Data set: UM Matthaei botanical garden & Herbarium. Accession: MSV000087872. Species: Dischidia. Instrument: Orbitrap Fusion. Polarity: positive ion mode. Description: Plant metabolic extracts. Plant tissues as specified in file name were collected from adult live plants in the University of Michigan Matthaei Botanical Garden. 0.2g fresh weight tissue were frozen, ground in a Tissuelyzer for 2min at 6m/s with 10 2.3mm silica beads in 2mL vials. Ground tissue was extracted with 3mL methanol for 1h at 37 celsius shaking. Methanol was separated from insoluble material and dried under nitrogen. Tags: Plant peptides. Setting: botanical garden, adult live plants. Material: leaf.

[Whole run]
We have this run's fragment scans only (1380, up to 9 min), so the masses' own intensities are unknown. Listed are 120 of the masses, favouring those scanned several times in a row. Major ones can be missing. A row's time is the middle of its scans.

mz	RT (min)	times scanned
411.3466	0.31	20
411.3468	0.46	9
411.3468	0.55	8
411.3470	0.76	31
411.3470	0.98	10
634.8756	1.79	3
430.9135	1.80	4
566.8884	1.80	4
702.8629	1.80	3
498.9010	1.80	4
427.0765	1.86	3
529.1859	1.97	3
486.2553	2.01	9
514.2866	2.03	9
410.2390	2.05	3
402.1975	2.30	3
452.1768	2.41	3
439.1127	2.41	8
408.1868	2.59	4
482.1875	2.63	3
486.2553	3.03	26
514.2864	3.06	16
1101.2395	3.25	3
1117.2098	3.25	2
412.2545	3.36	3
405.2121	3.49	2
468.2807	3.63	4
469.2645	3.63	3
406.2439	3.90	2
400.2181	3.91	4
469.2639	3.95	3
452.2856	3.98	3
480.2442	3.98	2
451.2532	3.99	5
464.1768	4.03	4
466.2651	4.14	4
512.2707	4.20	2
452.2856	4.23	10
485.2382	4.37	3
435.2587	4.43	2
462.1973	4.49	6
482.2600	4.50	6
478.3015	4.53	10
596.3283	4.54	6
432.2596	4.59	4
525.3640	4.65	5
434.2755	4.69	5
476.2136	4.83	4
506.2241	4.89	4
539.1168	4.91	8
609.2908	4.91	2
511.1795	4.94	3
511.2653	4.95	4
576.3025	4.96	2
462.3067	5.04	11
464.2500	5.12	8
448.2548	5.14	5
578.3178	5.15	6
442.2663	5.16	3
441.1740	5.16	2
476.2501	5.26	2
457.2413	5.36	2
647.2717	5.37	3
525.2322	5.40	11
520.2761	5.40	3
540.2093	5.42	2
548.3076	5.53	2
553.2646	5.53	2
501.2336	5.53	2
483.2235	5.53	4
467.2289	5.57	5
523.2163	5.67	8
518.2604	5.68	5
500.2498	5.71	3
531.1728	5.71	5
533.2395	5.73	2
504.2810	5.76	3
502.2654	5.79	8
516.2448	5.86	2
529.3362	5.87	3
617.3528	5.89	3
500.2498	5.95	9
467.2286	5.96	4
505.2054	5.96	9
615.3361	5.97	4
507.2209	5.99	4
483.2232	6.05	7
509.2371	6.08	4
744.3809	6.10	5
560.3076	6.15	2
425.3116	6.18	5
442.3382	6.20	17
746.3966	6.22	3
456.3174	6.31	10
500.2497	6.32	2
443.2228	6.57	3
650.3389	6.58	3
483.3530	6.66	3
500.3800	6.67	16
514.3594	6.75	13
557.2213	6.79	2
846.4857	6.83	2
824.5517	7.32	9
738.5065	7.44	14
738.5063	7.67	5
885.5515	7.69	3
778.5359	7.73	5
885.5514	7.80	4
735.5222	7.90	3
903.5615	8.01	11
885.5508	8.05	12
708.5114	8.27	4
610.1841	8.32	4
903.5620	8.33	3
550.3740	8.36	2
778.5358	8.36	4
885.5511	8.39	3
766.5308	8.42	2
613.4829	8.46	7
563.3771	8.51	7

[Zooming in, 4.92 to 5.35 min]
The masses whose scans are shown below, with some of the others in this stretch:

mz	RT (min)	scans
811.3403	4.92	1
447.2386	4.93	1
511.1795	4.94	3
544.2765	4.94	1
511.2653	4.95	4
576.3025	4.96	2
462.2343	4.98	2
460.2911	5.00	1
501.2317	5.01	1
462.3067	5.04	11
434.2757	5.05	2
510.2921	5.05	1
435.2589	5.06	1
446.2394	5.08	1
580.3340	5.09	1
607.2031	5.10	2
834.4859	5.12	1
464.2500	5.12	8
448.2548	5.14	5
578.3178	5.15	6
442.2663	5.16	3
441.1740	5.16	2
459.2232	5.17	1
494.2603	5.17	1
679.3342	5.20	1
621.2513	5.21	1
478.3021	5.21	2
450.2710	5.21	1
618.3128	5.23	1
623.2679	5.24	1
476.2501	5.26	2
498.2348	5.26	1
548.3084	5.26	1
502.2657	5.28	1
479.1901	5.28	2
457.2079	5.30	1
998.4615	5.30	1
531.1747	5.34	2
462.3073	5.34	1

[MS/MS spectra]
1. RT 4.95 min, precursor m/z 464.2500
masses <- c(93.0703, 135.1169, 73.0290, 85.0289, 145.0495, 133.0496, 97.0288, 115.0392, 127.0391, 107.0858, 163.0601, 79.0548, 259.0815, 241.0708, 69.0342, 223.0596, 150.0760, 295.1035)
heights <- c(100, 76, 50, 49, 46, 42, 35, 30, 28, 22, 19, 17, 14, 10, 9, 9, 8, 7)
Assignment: Likely formula C21H34O10 ([M+NH4]+, ion C21H38NO10+). Likely class: Prenol lipids.
Peaks: 69.0342 = C4H5O+; 73.0290 = C3H5O2+; 79.0548 = C6H7+; 85.0289 = C4H5O2+; 93.0703 = C7H9+; 97.0288 = C5H5O2+; 107.0858 = C8H11+; 115.0392 = C5H7O3+; 127.0391 = C6H7O3+; 133.0496 = C5H9O4+; 135.1169 = C10H15+; 145.0495 = C6H9O4+; 150.0760 = C5H12NO4+; 163.0601 = C6H11O5+; 223.0596 = C11H11O5+; 241.0708 = C11H13O6+; 259.0815 = C11H15O7+; 295.1035 = C11H19O9+ loss of C10H19NO
Possible structures for C21H34O10 [M+NH4]+ (probability): CC1(C)C2CC=C(COC3OC(COC4OCC(O)(CO)C4O)C(O)C(O)C3O)C1C2 (0.07); CC1(C)C2CC=C(COC3OC(COC4OC(CO)C(O)C4O)C(O)C(O)C3O)C1C2 (0.06); CC1(C)C2C=C(COC3OC(COC4OCC(O)(CO)C4O)C(O)C(O)C3O)CC1C2 (0.06); CC1(C)C2CC=C(COC3OC(COC4OCC(O)C(O)C4O)C(O)C(O)C3O)C1C2 (0.05); none of these (0.76)

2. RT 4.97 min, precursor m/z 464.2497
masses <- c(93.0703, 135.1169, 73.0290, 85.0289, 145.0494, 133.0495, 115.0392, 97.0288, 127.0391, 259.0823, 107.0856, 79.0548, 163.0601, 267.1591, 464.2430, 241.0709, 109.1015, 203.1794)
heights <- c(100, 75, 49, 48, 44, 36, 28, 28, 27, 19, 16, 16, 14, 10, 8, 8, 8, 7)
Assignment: Likely formula C21H34O10 ([M+NH4]+, ion C21H38NO10+). Likely class: Prenol lipids.
Peaks: 73.0290 = C3H5O2+; 79.0548 = C6H7+; 85.0289 = C4H5O2+; 93.0703 = C7H9+; 97.0288 = C5H5O2+; 107.0856 = C8H11+; 109.1015 = C8H13+; 115.0392 = C5H7O3+; 127.0391 = C6H7O3+; 133.0495 = C5H9O4+; 135.1169 = C10H15+; 145.0494 = C6H9O4+; 163.0601 = C6H11O5+; 203.1794 = C15H23+; 241.0709 = C11H13O6+; 259.0823 = C11H15O7+; 267.1591 = C15H23O4+ loss of C6H15NO6
Possible structures for C21H34O10 [M+NH4]+ (probability): CC1(C)C2CC=C(COC3OC(COC4OCC(O)(CO)C4O)C(O)C(O)C3O)C1C2 (0.07); CC1(C)C2CC=C(COC3OC(COC4OC(CO)C(O)C4O)C(O)C(O)C3O)C1C2 (0.06); CC1(C)C2C=C(COC3OC(COC4OCC(O)(CO)C4O)C(O)C(O)C3O)CC1C2 (0.06); CC1(C)C2CC=C(COC3OC(COC4OCC(O)C(O)C4O)C(O)C(O)C3O)C1C2 (0.05); none of these (0.76)

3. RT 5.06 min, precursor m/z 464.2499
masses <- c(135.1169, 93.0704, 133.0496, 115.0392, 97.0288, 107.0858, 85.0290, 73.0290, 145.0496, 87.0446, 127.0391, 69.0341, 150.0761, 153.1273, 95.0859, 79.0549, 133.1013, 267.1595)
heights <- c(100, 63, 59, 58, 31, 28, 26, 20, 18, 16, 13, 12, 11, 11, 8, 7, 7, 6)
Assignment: Likely formula C21H34O10 ([M+NH4]+, ion C21H38NO10+). Likely class: Prenol lipids.
Peaks: 69.0341 = C4H5O+; 73.0290 = C3H5O2+; 79.0549 = C6H7+; 85.0290 = C4H5O2+; 87.0446 = C4H7O2+; 93.0704 = C7H9+; 95.0859 = C7H11+; 97.0288 = C5H5O2+; 107.0858 = C8H11+; 115.0392 = C5H7O3+; 127.0391 = C6H7O3+; 133.0496 = C5H9O4+; 133.1013 = C10H13+; 135.1169 = C10H15+; 145.0496 = C6H9O4+; 150.0761 = C5H12NO4+; 153.1273 = C10H17O+; 267.1595 = C15H23O4+ loss of C6H15NO6
Possible structures for C21H34O10 [M+NH4]+ (probability): CC1(C)C2CC=C(COC3OC(COC4OCC(O)(CO)C4O)C(O)C(O)C3O)C1C2 (0.07); CC1(C)C2CC=C(COC3OC(COC4OC(CO)C(O)C4O)C(O)C(O)C3O)C1C2 (0.06); CC1(C)C2C=C(COC3OC(COC4OCC(O)(CO)C4O)C(O)C(O)C3O)CC1C2 (0.06); CC1(C)C2CC=C(COC3OC(COC4OCC(O)C(O)C4O)C(O)C(O)C3O)C1C2 (0.05); none of these (0.76)

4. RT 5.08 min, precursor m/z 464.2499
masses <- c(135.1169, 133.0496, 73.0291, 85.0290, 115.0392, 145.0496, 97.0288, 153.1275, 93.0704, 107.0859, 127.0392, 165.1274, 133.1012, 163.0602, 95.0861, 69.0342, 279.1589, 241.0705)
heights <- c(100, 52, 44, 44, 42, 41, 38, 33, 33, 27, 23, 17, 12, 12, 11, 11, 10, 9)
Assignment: Likely formula C21H34O10 ([M+NH4]+, ion C21H38NO10+).
Peaks: 69.0342 = C4H5O+; 73.0291 = C3H5O2+; 85.0290 = C4H5O2+; 93.0704 = C7H9+; 95.0861 = C7H11+; 97.0288 = C5H5O2+; 107.0859 = C8H11+; 115.0392 = C5H7O3+; 127.0392 = C6H7O3+; 133.0496 = C5H9O4+; 133.1012 = C10H13+; 135.1169 = C10H15+; 145.0496 = C6H9O4+; 153.1275 = C10H17O+; 163.0602 = C6H11O5+; 165.1274 = C11H17O+; 241.0705 = C11H13O6+
Possible structures for C21H34O10 [M+NH4]+ (probability): CC1(C)C2CC=C(COC3OC(COC4OCC(O)(CO)C4O)C(O)C(O)C3O)C1C2 (0.07); CC1(C)C2CC=C(COC3OC(COC4OC(CO)C(O)C4O)C(O)C(O)C3O)C1C2 (0.06); CC1(C)C2C=C(COC3OC(COC4OCC(O)(CO)C4O)C(O)C(O)C3O)CC1C2 (0.06); CC1(C)C2CC=C(COC3OC(COC4OCC(O)C(O)C4O)C(O)C(O)C3O)C1C2 (0.05); none of these (0.76)

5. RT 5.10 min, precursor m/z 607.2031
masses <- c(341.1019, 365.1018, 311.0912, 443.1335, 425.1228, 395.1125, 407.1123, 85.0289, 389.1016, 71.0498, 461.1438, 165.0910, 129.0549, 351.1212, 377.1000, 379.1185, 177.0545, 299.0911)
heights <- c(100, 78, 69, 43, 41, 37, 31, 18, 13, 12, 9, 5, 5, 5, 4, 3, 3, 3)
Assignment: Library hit: embinin; C29H34O14; [M+H]+; COc1ccc(-c2cc(=O)c3c(O)c(C4OC(CO)C(O)C(O)C4OC4OC(C)C(O)C(O)C4O)c(OC)cc3o2)cc1. Stereochemistry is not determined.
Peaks: 71.0498 = C4H7O+; 85.0289 = C4H5O2+; 129.0549 = C6H9O3+; 299.0911 = C17H15O5+; 311.0912 = C18H15O5+; 341.1019 = C19H17O6+; 351.1212 = C21H19O5+; 365.1018 = C21H17O6+; 379.1185 = C22H19O6+; 395.1125 = C22H19O7+; 425.1228 = C23H21O8+ loss of C6H14O6; 443.1335 = C23H23O9+ loss of C6H12O5

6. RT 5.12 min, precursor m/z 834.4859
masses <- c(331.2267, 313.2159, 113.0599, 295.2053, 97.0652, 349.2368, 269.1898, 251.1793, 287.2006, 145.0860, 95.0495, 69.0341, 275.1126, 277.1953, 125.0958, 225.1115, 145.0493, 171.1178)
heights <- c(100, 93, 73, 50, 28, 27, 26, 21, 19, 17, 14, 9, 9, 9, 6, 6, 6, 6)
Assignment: Best ion formula, uncertain: C41H72NO16+.
Peaks: 69.0341 = C4H5O+; 95.0495 = C6H7O+; 97.0652 = C6H9O+; 113.0599 = C6H9O2+; 125.0958 = C8H13O+; 145.0493 = C6H9O4+; 145.0860 = C7H13O3+; 171.1178 = C13H15+; 225.1115 = C12H17O4+; 251.1793 = C19H23+; 269.1898 = C19H25O+; 275.1126 = C12H19O7+; 277.1953 = C21H25+; 287.2006 = C19H27O2+; 295.2053 = C21H27O+; 313.2159 = C21H29O2+; 331.2267 = C21H31O3+; 349.2368 = C21H33O4+
Possible structures for C41H68O16 [M+NH4]+ (probability): COC1CC(OC2C(O)CC(OC3CCC4(C)C(=CCC5(O)C4C(O)C(O)C4(C)C(C(C)O)CCC54O)C3)OC2C)OC(C)C1OC1OC(C)C(O)C(OC)C1O (0.15); none of these (0.85)

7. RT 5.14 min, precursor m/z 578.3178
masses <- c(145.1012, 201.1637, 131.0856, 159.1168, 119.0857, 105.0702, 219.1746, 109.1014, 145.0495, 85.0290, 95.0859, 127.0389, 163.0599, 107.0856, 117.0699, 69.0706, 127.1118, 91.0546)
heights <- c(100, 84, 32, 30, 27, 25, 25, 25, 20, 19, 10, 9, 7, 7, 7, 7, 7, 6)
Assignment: Likely formula C27H44O12 ([M+NH4]+, ion C27H48NO12+).
Peaks: 69.0706 = C5H9+; 85.0290 = C4H5O2+; 91.0546 = C7H7+; 95.0859 = C7H11+; 105.0702 = C8H9+; 107.0856 = C8H11+; 109.1014 = C8H13+; 117.0699 = C9H9+; 119.0857 = C9H11+; 127.0389 = C6H7O3+; 127.1118 = C8H15O+; 131.0856 = C10H11+; 145.0495 = C6H9O4+; 145.1012 = C11H13+; 159.1168 = C12H15+; 163.0599 = C6H11O5+; 201.1637 = C15H21+; 219.1746 = C15H23O+

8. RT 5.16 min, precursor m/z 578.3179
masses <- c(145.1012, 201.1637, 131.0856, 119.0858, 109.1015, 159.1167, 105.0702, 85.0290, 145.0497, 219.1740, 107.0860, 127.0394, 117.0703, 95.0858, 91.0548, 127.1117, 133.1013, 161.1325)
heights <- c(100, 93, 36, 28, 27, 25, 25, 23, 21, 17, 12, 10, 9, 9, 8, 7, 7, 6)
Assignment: Likely formula C27H44O12 ([M+NH4]+, ion C27H48NO12+).
Peaks: 85.0290 = C4H5O2+; 91.0548 = C7H7+; 95.0858 = C7H11+; 105.0702 = C8H9+; 107.0860 = C8H11+; 109.1015 = C8H13+; 117.0703 = C9H9+; 119.0858 = C9H11+; 127.0394 = C6H7O3+; 127.1117 = C8H15O+; 131.0856 = C10H11+; 133.1013 = C10H13+; 145.0497 = C6H9O4+; 145.1012 = C11H13+; 159.1167 = C12H15+; 161.1325 = C12H17+; 201.1637 = C15H21+; 219.1740 = C15H23O+

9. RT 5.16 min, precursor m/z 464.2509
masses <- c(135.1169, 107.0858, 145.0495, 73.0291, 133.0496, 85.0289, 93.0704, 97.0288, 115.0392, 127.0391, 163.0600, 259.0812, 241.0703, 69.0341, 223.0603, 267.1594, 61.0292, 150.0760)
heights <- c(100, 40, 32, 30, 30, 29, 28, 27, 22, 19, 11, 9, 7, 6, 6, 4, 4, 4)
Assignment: Likely formula C21H34O10 ([M+NH4]+, ion C21H38NO10+). Likely class: Prenol lipids.
Peaks: 61.0292 = C2H5O2+; 69.0341 = C4H5O+; 73.0291 = C3H5O2+; 85.0289 = C4H5O2+; 93.0704 = C7H9+; 97.0288 = C5H5O2+; 107.0858 = C8H11+; 115.0392 = C5H7O3+; 127.0391 = C6H7O3+; 133.0496 = C5H9O4+; 135.1169 = C10H15+; 145.0495 = C6H9O4+; 163.0600 = C6H11O5+; 223.0603 = C11H11O5+; 241.0703 = C11H13O6+; 259.0812 = C11H15O7+; 267.1594 = C15H23O4+ loss of C6H15NO6
Possible structures for C21H34O10 [M+NH4]+ (probability): CC1(C)C2CC=C(COC3OC(COC4OCC(O)(CO)C4O)C(O)C(O)C3O)C1C2 (0.07); CC1(C)C2CC=C(COC3OC(COC4OC(CO)C(O)C4O)C(O)C(O)C3O)C1C2 (0.06); CC1(C)C2C=C(COC3OC(COC4OCC(O)(CO)C4O)C(O)C(O)C3O)CC1C2 (0.06); CC1(C)C2CC=C(COC3OC(COC4OCC(O)C(O)C4O)C(O)C(O)C3O)C1C2 (0.05); none of these (0.76)

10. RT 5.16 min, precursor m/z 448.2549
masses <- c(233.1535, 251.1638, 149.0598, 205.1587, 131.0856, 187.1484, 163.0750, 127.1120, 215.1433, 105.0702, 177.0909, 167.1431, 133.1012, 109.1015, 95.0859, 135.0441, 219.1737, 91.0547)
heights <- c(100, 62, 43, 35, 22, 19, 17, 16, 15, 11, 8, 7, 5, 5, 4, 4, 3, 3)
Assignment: Likely formula C21H34O9 ([M+NH4]+, ion C21H38NO9+).
Peaks: 105.0702 = C8H9+; 109.1015 = C8H13+; 127.1120 = C8H15O+; 131.0856 = C10H11+; 133.1012 = C10H13+; 149.0598 = C9H9O2+; 163.0750 = C10H11O2+; 167.1431 = C11H19O+; 177.0909 = C11H13O2+; 187.1484 = C14H19+; 205.1587 = C14H21O+; 215.1433 = C15H19O+; 233.1535 = C15H21O2+; 251.1638 = C15H23O3+ loss of C6H15NO6

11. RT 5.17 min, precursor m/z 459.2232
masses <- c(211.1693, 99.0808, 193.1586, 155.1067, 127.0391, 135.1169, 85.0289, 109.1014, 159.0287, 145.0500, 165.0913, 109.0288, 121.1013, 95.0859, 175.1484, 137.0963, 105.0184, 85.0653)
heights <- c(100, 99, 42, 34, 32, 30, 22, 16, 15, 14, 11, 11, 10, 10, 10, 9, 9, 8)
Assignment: Likely formula C22H34O10 ([M+H]+, ion C22H35O10+).
Peaks: 85.0289 = C4H5O2+; 85.0653 = C5H9O+; 95.0859 = C7H11+; 99.0808 = C6H11O+; 105.0184 = C3H5O4+; 109.0288 = C6H5O2+; 109.1014 = C8H13+; 121.1013 = C9H13+; 127.0391 = C6H7O3+; 135.1169 = C10H15+; 137.0963 = C9H13O+; 145.0500 = C6H9O4+; 155.1067 = C9H15O2+; 159.0287 = C6H7O5+; 165.0913 = C10H13O2+; 175.1484 = C13H19+; 193.1586 = C13H21O+; 211.1693 = C13H23O2+

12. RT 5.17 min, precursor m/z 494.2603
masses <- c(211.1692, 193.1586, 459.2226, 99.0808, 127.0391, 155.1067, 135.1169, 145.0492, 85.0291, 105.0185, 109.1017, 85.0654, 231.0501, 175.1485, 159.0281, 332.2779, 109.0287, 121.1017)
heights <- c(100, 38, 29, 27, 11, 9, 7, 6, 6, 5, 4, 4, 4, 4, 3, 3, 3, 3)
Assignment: Likely formula C22H36O11 ([M+NH4]+, ion C22H40NO11+).
Peaks: 85.0291 = C4H5O2+; 99.0808 = C6H11O+; 105.0185 = C3H5O4+; 127.0391 = C6H7O3+; 135.1169 = C10H15+; 145.0492 = C6H9O4+; 155.1067 = C9H15O2+; 193.1586 = C13H21O+; 211.1692 = C13H23O2+; 459.2226 = C22H35O10+ loss of H2O + NH3

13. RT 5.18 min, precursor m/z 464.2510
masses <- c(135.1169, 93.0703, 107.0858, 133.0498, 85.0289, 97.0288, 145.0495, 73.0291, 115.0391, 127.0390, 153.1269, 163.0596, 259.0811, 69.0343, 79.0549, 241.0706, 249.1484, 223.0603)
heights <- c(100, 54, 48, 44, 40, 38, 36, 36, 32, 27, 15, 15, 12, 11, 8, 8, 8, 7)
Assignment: Likely formula C21H34O10 ([M+NH4]+, ion C21H38NO10+).
Peaks: 69.0343 = C4H5O+; 73.0291 = C3H5O2+; 79.0549 = C6H7+; 85.0289 = C4H5O2+; 93.0703 = C7H9+; 97.0288 = C5H5O2+; 107.0858 = C8H11+; 115.0391 = C5H7O3+; 127.0390 = C6H7O3+; 133.0498 = C5H9O4+; 135.1169 = C10H15+; 145.0495 = C6H9O4+; 153.1269 = C10H17O+; 163.0596 = C6H11O5+; 223.0603 = C11H11O5+; 241.0706 = C11H13O6+; 249.1484 = C15H21O3+; 259.0811 = C11H15O7+
Possible structures for C21H34O10 [M+NH4]+ (probability): CC1(C)C2CC=C(COC3OC(COC4OCC(O)(CO)C4O)C(O)C(O)C3O)C1C2 (0.07); CC1(C)C2CC=C(COC3OC(COC4OC(CO)C(O)C4O)C(O)C(O)C3O)C1C2 (0.06); CC1(C)C2C=C(COC3OC(COC4OCC(O)(CO)C4O)C(O)C(O)C3O)CC1C2 (0.06); CC1(C)C2CC=C(COC3OC(COC4OCC(O)C(O)C4O)C(O)C(O)C3O)C1C2 (0.05); none of these (0.76)

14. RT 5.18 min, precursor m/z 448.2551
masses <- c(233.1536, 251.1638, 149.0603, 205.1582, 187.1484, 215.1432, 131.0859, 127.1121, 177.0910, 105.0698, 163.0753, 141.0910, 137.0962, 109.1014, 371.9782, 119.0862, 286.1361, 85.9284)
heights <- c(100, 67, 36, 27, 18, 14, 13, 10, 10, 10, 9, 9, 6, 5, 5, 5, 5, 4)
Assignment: Likely formula C21H34O9 ([M+NH4]+, ion C21H38NO9+).
Peaks: 105.0698 = C8H9+; 109.1014 = C8H13+; 119.0862 = C9H11+; 127.1121 = C8H15O+; 131.0859 = C10H11+; 137.0962 = C9H13O+; 141.0910 = C8H13O2+; 149.0603 = C9H9O2+; 163.0753 = C10H11O2+; 177.0910 = C11H13O2+; 187.1484 = C14H19+; 205.1582 = C14H21O+; 215.1432 = C15H19O+; 233.1536 = C15H21O2+; 251.1638 = C15H23O3+ loss of C6H15NO6

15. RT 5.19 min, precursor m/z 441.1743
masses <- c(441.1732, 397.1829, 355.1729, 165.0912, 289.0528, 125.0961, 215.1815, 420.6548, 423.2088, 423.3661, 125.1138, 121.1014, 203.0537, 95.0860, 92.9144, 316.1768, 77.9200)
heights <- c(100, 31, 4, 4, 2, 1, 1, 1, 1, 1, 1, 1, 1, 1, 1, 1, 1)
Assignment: Likely formula C19H30O10 ([M+Na]+, ion C19H30NaO10+).
Peaks: 125.0961 = C8H13O+; 165.0912 = C10H13O2+; 289.0528 = C9H14NaO9+ loss of C10H16O; 355.1729 = C16H28NaO7+ loss of C3H2O3; 397.1829 = C18H30NaO8+ loss of CO2; 441.1732 = precursor

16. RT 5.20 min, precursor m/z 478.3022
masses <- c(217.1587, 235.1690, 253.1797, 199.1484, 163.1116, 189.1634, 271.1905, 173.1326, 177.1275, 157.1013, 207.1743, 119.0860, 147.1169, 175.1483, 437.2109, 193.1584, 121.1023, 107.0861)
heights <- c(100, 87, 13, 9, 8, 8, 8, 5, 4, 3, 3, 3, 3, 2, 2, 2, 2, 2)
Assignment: Likely formula C23H40O9 ([M+NH4]+, ion C23H44NO9+).
Peaks: 163.1116 = C11H15O+; 173.1326 = C13H17+; 177.1275 = C12H17O+; 189.1634 = C14H21+; 199.1484 = C15H19+; 217.1587 = C15H21O+; 235.1690 = C15H23O2+; 253.1797 = C15H25O3+; 271.1905 = C15H27O4+

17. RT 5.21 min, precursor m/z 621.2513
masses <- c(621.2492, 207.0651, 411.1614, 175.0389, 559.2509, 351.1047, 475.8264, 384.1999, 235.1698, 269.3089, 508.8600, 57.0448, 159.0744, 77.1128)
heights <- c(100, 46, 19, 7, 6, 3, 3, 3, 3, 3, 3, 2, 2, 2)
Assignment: Low-mass fragments fit 57.0448 C2H5N2+. Tentative formulas, best first: C26H41N2O15+, score 0.09.

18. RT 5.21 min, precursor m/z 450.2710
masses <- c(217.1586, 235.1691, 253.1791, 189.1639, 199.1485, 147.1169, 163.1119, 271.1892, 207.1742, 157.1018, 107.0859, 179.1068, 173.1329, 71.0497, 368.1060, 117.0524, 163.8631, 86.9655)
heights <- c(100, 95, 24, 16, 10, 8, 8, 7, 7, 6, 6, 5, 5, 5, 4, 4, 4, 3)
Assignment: Likely formula C21H36O9 ([M+NH4]+, ion C21H40NO9+).
Peaks: 71.0497 = C4H7O+; 107.0859 = C8H11+; 147.1169 = C11H15+; 157.1018 = C12H13+; 163.1119 = C11H15O+; 173.1329 = C13H17+; 179.1068 = C11H15O2+; 189.1639 = C14H21+; 199.1485 = C15H19+; 207.1742 = C14H23O+; 217.1586 = C15H21O+; 235.1691 = C15H23O2+; 253.1791 = C15H25O3+ loss of C6H15NO6

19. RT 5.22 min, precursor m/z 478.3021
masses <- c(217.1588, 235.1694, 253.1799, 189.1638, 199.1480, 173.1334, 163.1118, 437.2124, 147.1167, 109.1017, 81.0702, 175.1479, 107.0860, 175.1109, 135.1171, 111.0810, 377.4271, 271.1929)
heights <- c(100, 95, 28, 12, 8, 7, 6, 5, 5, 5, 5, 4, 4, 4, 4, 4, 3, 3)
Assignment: Likely formula C23H40O9 ([M+NH4]+, ion C23H44NO9+).
Peaks: 81.0702 = C6H9+; 107.0860 = C8H11+; 109.1017 = C8H13+; 147.1167 = C11H15+; 163.1118 = C11H15O+; 173.1334 = C13H17+; 175.1479 = C13H19+; 189.1638 = C14H21+; 199.1480 = C15H19+; 217.1588 = C15H21O+; 235.1694 = C15H23O2+; 253.1799 = C15H25O3+

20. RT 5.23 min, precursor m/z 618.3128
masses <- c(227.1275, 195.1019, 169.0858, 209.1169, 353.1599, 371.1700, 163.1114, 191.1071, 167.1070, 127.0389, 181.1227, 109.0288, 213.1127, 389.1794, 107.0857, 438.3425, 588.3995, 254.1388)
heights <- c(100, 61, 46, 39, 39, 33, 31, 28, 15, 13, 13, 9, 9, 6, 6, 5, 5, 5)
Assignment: Tentative formulas, best first: C29H48NO13+, score 0.74. The first would be C29H44O13 as [M+NH4]+. Assuming C29H48NO13+: fragments: 389.1794 C18H29O9+, 371.1700 C18H27O8+, 353.1599 C18H25O7+, 254.1388 C13H20NO4+, 227.1275 C12H19O4+, 213.1127 C11H17O4+, 209.1169 C12H17O3+, 195.1019 C11H15O3+, 191.1071 C12H15O2+, 181.1227 C11H17O2+, 169.0858 C9H13O3+, 167.1070 C10H15O2+, 163.1114 C11H15O+, 127.0389 C6H7O3+, 109.0288 C6H5O2+, 107.0857 C8H11+.

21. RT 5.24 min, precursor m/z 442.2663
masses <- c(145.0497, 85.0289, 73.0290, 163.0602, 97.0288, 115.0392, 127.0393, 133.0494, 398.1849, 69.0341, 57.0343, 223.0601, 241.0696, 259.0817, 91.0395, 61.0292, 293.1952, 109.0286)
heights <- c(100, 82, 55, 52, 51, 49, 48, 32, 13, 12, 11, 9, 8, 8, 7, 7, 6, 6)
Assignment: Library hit: 2-octoxy-6-[[(2S,3R,4S,5R)-3,4,5-trihydroxyoxan-2-yl]oxymethyl]oxane-3,4,5-triol; C19H36O10; [M+NH4]+; CCCCCCCCOC1OC(COC2OCC(O)C(O)C2O)C(O)C(O)C1O. Isomers are not excluded. Compound class: Fatty Acyls.
Peaks: 57.0343 = C3H5O+; 61.0292 = C2H5O2+; 69.0341 = C4H5O+; 73.0290 = C3H5O2+; 85.0289 = C4H5O2+; 91.0395 = C3H7O3+; 97.0288 = C5H5O2+; 109.0286 = C6H5O2+; 115.0392 = C5H7O3+; 127.0393 = C6H7O3+; 133.0494 = C5H9O4+; 145.0497 = C6H9O4+; 163.0602 = C6H11O5+; 223.0601 = C11H11O5+; 241.0696 = C11H13O6+

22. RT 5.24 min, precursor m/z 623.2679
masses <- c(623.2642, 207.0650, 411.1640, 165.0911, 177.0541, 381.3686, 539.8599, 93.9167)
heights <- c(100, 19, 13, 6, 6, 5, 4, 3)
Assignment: Tentative formulas, best first: C29H44NaO13+, score 0.22; C31H43O13+, score 0.21.

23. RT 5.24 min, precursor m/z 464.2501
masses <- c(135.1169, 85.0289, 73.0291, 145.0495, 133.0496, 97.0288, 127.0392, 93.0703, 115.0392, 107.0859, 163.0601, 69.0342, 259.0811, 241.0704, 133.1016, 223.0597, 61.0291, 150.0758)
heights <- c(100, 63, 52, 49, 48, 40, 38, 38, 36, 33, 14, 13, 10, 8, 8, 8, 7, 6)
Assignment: Likely formula C21H34O10 ([M+NH4]+, ion C21H38NO10+). Likely class: Prenol lipids.
Peaks: 61.0291 = C2H5O2+; 69.0342 = C4H5O+; 73.0291 = C3H5O2+; 85.0289 = C4H5O2+; 93.0703 = C7H9+; 97.0288 = C5H5O2+; 107.0859 = C8H11+; 115.0392 = C5H7O3+; 127.0392 = C6H7O3+; 133.0496 = C5H9O4+; 133.1016 = C10H13+; 135.1169 = C10H15+; 145.0495 = C6H9O4+; 150.0758 = C5H12NO4+; 163.0601 = C6H11O5+; 223.0597 = C11H11O5+; 241.0704 = C11H13O6+; 259.0811 = C11H15O7+
Possible structures for C21H34O10 [M+NH4]+ (probability): CC1(C)C2CC=C(COC3OC(COC4OCC(O)(CO)C4O)C(O)C(O)C3O)C1C2 (0.07); CC1(C)C2CC=C(COC3OC(COC4OC(CO)C(O)C4O)C(O)C(O)C3O)C1C2 (0.06); CC1(C)C2C=C(COC3OC(COC4OCC(O)(CO)C4O)C(O)C(O)C3O)CC1C2 (0.06); CC1(C)C2CC=C(COC3OC(COC4OCC(O)C(O)C4O)C(O)C(O)C3O)C1C2 (0.05); none of these (0.76)

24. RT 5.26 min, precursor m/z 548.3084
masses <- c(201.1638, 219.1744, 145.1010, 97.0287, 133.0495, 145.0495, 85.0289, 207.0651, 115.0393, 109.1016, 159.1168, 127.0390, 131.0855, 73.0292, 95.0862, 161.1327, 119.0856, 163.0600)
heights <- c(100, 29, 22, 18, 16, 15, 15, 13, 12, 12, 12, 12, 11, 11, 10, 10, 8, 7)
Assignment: Likely formula C26H42O11 ([M+NH4]+, ion C26H46NO11+). Likely class: Prenol lipids.
Peaks: 73.0292 = C3H5O2+; 85.0289 = C4H5O2+; 95.0862 = C7H11+; 97.0287 = C5H5O2+; 109.1016 = C8H13+; 115.0393 = C5H7O3+; 119.0856 = C9H11+; 127.0390 = C6H7O3+; 131.0855 = C10H11+; 133.0495 = C5H9O4+; 145.0495 = C6H9O4+; 145.1010 = C11H13+; 159.1168 = C12H15+; 161.1327 = C12H17+; 163.0600 = C6H11O5+; 201.1638 = C15H21+; 207.0651 = C11H11O4+; 219.1744 = C15H23O+

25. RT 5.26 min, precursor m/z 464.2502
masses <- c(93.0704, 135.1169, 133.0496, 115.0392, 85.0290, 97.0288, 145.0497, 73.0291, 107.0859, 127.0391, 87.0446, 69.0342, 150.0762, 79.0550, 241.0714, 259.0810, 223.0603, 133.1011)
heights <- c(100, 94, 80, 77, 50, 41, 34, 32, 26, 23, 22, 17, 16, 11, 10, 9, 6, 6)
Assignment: Likely formula C21H34O10 ([M+NH4]+, ion C21H38NO10+).
Peaks: 69.0342 = C4H5O+; 73.0291 = C3H5O2+; 79.0550 = C6H7+; 85.0290 = C4H5O2+; 87.0446 = C4H7O2+; 93.0704 = C7H9+; 97.0288 = C5H5O2+; 107.0859 = C8H11+; 115.0392 = C5H7O3+; 127.0391 = C6H7O3+; 133.0496 = C5H9O4+; 133.1011 = C10H13+; 135.1169 = C10H15+; 145.0497 = C6H9O4+; 150.0762 = C5H12NO4+; 223.0603 = C11H11O5+; 241.0714 = C11H13O6+; 259.0810 = C11H15O7+
Possible structures for C21H34O10 [M+NH4]+ (probability): CC1(C)C2CC=C(COC3OC(COC4OCC(O)(CO)C4O)C(O)C(O)C3O)C1C2 (0.07); CC1(C)C2CC=C(COC3OC(COC4OC(CO)C(O)C4O)C(O)C(O)C3O)C1C2 (0.06); CC1(C)C2C=C(COC3OC(COC4OCC(O)(CO)C4O)C(O)C(O)C3O)CC1C2 (0.06); CC1(C)C2CC=C(COC3OC(COC4OCC(O)C(O)C4O)C(O)C(O)C3O)C1C2 (0.05); none of these (0.76)

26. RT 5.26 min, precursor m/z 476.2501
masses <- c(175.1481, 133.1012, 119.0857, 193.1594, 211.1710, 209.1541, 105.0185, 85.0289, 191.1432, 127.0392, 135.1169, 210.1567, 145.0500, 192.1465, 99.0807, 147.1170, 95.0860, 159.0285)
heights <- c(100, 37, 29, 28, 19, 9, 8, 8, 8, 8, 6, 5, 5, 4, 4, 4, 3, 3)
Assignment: Likely formula C22H34O10 ([M+NH4]+, ion C22H38NO10+).
Peaks: 85.0289 = C4H5O2+; 105.0185 = C3H5O4+; 119.0857 = C9H11+; 127.0392 = C6H7O3+; 133.1012 = C10H13+; 135.1169 = C10H15+; 145.0500 = C6H9O4+; 175.1481 = C13H19+; 191.1432 = C13H19O+; 193.1594 = C13H21O+; 209.1541 = C13H21O2+
Possible structures for C22H34O10 [M+NH4]+ (probability): CC1=CC(=O)CC(C)(C)C1CCC(C)OC1OC(COC(=O)CC(=O)O)C(O)C(O)C1O (0.38); CC(=O)CCC1=C(C)CC(OC2OC(COC(=O)CC(=O)O)C(O)C(O)C2O)CC1(C)C (in silico) (0.04); none of these (0.58)

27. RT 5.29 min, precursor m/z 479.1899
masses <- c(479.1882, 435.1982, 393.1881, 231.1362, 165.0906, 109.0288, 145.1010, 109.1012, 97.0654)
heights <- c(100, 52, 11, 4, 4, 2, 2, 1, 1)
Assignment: Likely formula C22H32O10 ([M+Na]+, ion C22H32NaO10+).
Peaks: 109.0288 = C6H5O2+; 165.0906 = C10H13O2+; 231.1362 = C13H20NaO2+; 393.1881 = C19H30NaO7+ loss of C3H2O3; 435.1982 = C21H32NaO8+ loss of CO2; 479.1882 = precursor
Possible structures for C22H32O10 [M+Na]+ (probability): CC1=CC(=O)CC(C)(C)C1C=CC(C)OC1OC(COC(=O)CC(=O)O)C(O)C(O)C1O (in silico) (0.16); none of these (0.84)

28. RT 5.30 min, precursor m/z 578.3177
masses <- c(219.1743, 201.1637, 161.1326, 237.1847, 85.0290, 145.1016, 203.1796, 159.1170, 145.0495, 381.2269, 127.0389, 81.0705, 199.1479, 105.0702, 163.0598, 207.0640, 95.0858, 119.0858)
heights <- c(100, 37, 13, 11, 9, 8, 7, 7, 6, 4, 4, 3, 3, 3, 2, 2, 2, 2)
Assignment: Likely formula C27H44O12 ([M+NH4]+, ion C27H48NO12+).
Peaks: 85.0290 = C4H5O2+; 145.0495 = C6H9O4+; 145.1016 = C11H13+; 159.1170 = C12H15+; 161.1326 = C12H17+; 201.1637 = C15H21+; 203.1796 = C15H23+; 219.1743 = C15H23O+; 237.1847 = C15H25O2+

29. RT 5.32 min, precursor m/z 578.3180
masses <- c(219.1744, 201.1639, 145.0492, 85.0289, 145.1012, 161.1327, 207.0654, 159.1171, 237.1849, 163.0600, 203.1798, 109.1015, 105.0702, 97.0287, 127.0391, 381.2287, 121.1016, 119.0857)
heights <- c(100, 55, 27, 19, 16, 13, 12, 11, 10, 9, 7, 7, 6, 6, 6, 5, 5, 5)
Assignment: Likely formula C27H44O12 ([M+NH4]+, ion C27H48NO12+).
Peaks: 85.0289 = C4H5O2+; 97.0287 = C5H5O2+; 105.0702 = C8H9+; 109.1015 = C8H13+; 119.0857 = C9H11+; 121.1016 = C9H13+; 127.0391 = C6H7O3+; 145.0492 = C6H9O4+; 145.1012 = C11H13+; 159.1171 = C12H15+; 161.1327 = C12H17+; 163.0600 = C6H11O5+; 201.1639 = C15H21+; 203.1798 = C15H23+; 207.0654 = C11H11O4+; 219.1744 = C15H23O+; 237.1849 = C15H25O2+; 381.2287 = C21H33O6+ loss of C6H15NO6

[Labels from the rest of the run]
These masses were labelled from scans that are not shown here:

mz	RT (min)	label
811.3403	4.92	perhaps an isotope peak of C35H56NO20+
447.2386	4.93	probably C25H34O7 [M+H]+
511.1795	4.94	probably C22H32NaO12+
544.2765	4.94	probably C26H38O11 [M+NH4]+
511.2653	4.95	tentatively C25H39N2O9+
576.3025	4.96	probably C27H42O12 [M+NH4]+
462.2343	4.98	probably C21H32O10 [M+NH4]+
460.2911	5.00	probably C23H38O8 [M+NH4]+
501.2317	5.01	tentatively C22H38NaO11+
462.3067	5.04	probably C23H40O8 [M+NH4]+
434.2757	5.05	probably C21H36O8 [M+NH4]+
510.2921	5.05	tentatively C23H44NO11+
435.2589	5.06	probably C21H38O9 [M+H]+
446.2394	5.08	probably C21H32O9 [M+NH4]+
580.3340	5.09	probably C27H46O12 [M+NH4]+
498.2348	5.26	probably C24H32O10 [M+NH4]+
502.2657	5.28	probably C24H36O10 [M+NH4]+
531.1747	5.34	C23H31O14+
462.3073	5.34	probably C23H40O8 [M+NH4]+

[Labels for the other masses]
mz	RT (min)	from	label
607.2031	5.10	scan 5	putatively embinin or an isomer, C29H34O14 [M+H]+
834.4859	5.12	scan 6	tentatively C41H72NO16+
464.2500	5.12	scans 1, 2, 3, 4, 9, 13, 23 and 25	probably C21H34O10 [M+NH4]+
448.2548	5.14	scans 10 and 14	probably C21H34O9 [M+NH4]+
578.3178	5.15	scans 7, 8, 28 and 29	probably C27H44O12 [M+NH4]+
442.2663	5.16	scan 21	putatively 2-octoxy-6-[[(2S,3R,4S,5R)-3,4,5-trihydroxyoxan-2-yl]oxymethyl]oxane-3,4,5-triol or an isomer, C19H36O10 [M+NH4]+
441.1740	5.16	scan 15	probably C19H30O10 [M+Na]+
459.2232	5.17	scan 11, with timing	probably [M+H-H2O]+ of the molecule that gives 494.2603 (C22H36O11)
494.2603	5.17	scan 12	probably C22H36O11 [M+NH4]+
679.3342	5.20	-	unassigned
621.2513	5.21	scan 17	unassigned
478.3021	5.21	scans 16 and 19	probably C23H40O9 [M+NH4]+
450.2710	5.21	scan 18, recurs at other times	probably C21H36O9 [M+NH4]+ (perhaps background, or a peak's tail)
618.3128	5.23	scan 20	unassigned
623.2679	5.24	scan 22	unassigned
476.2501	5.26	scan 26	probably C22H34O10 [M+NH4]+
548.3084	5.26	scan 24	probably C26H42O11 [M+NH4]+
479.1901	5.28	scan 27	probably C22H32O10 [M+Na]+
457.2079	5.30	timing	probably [M+H]+ of the molecule that gives 479.1901 (C22H32O10)
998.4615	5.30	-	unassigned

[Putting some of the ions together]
- At 5.17 min, 2 masses probably come from one molecule, C22H36O11: 494.2603 [M+NH4]+ and 459.2232 [M+H-H2O]+.
- At 5.28 min, 2 masses probably come from one molecule, C22H32O10: 479.1901 [M+Na]+ and 457.2079 [M+H]+.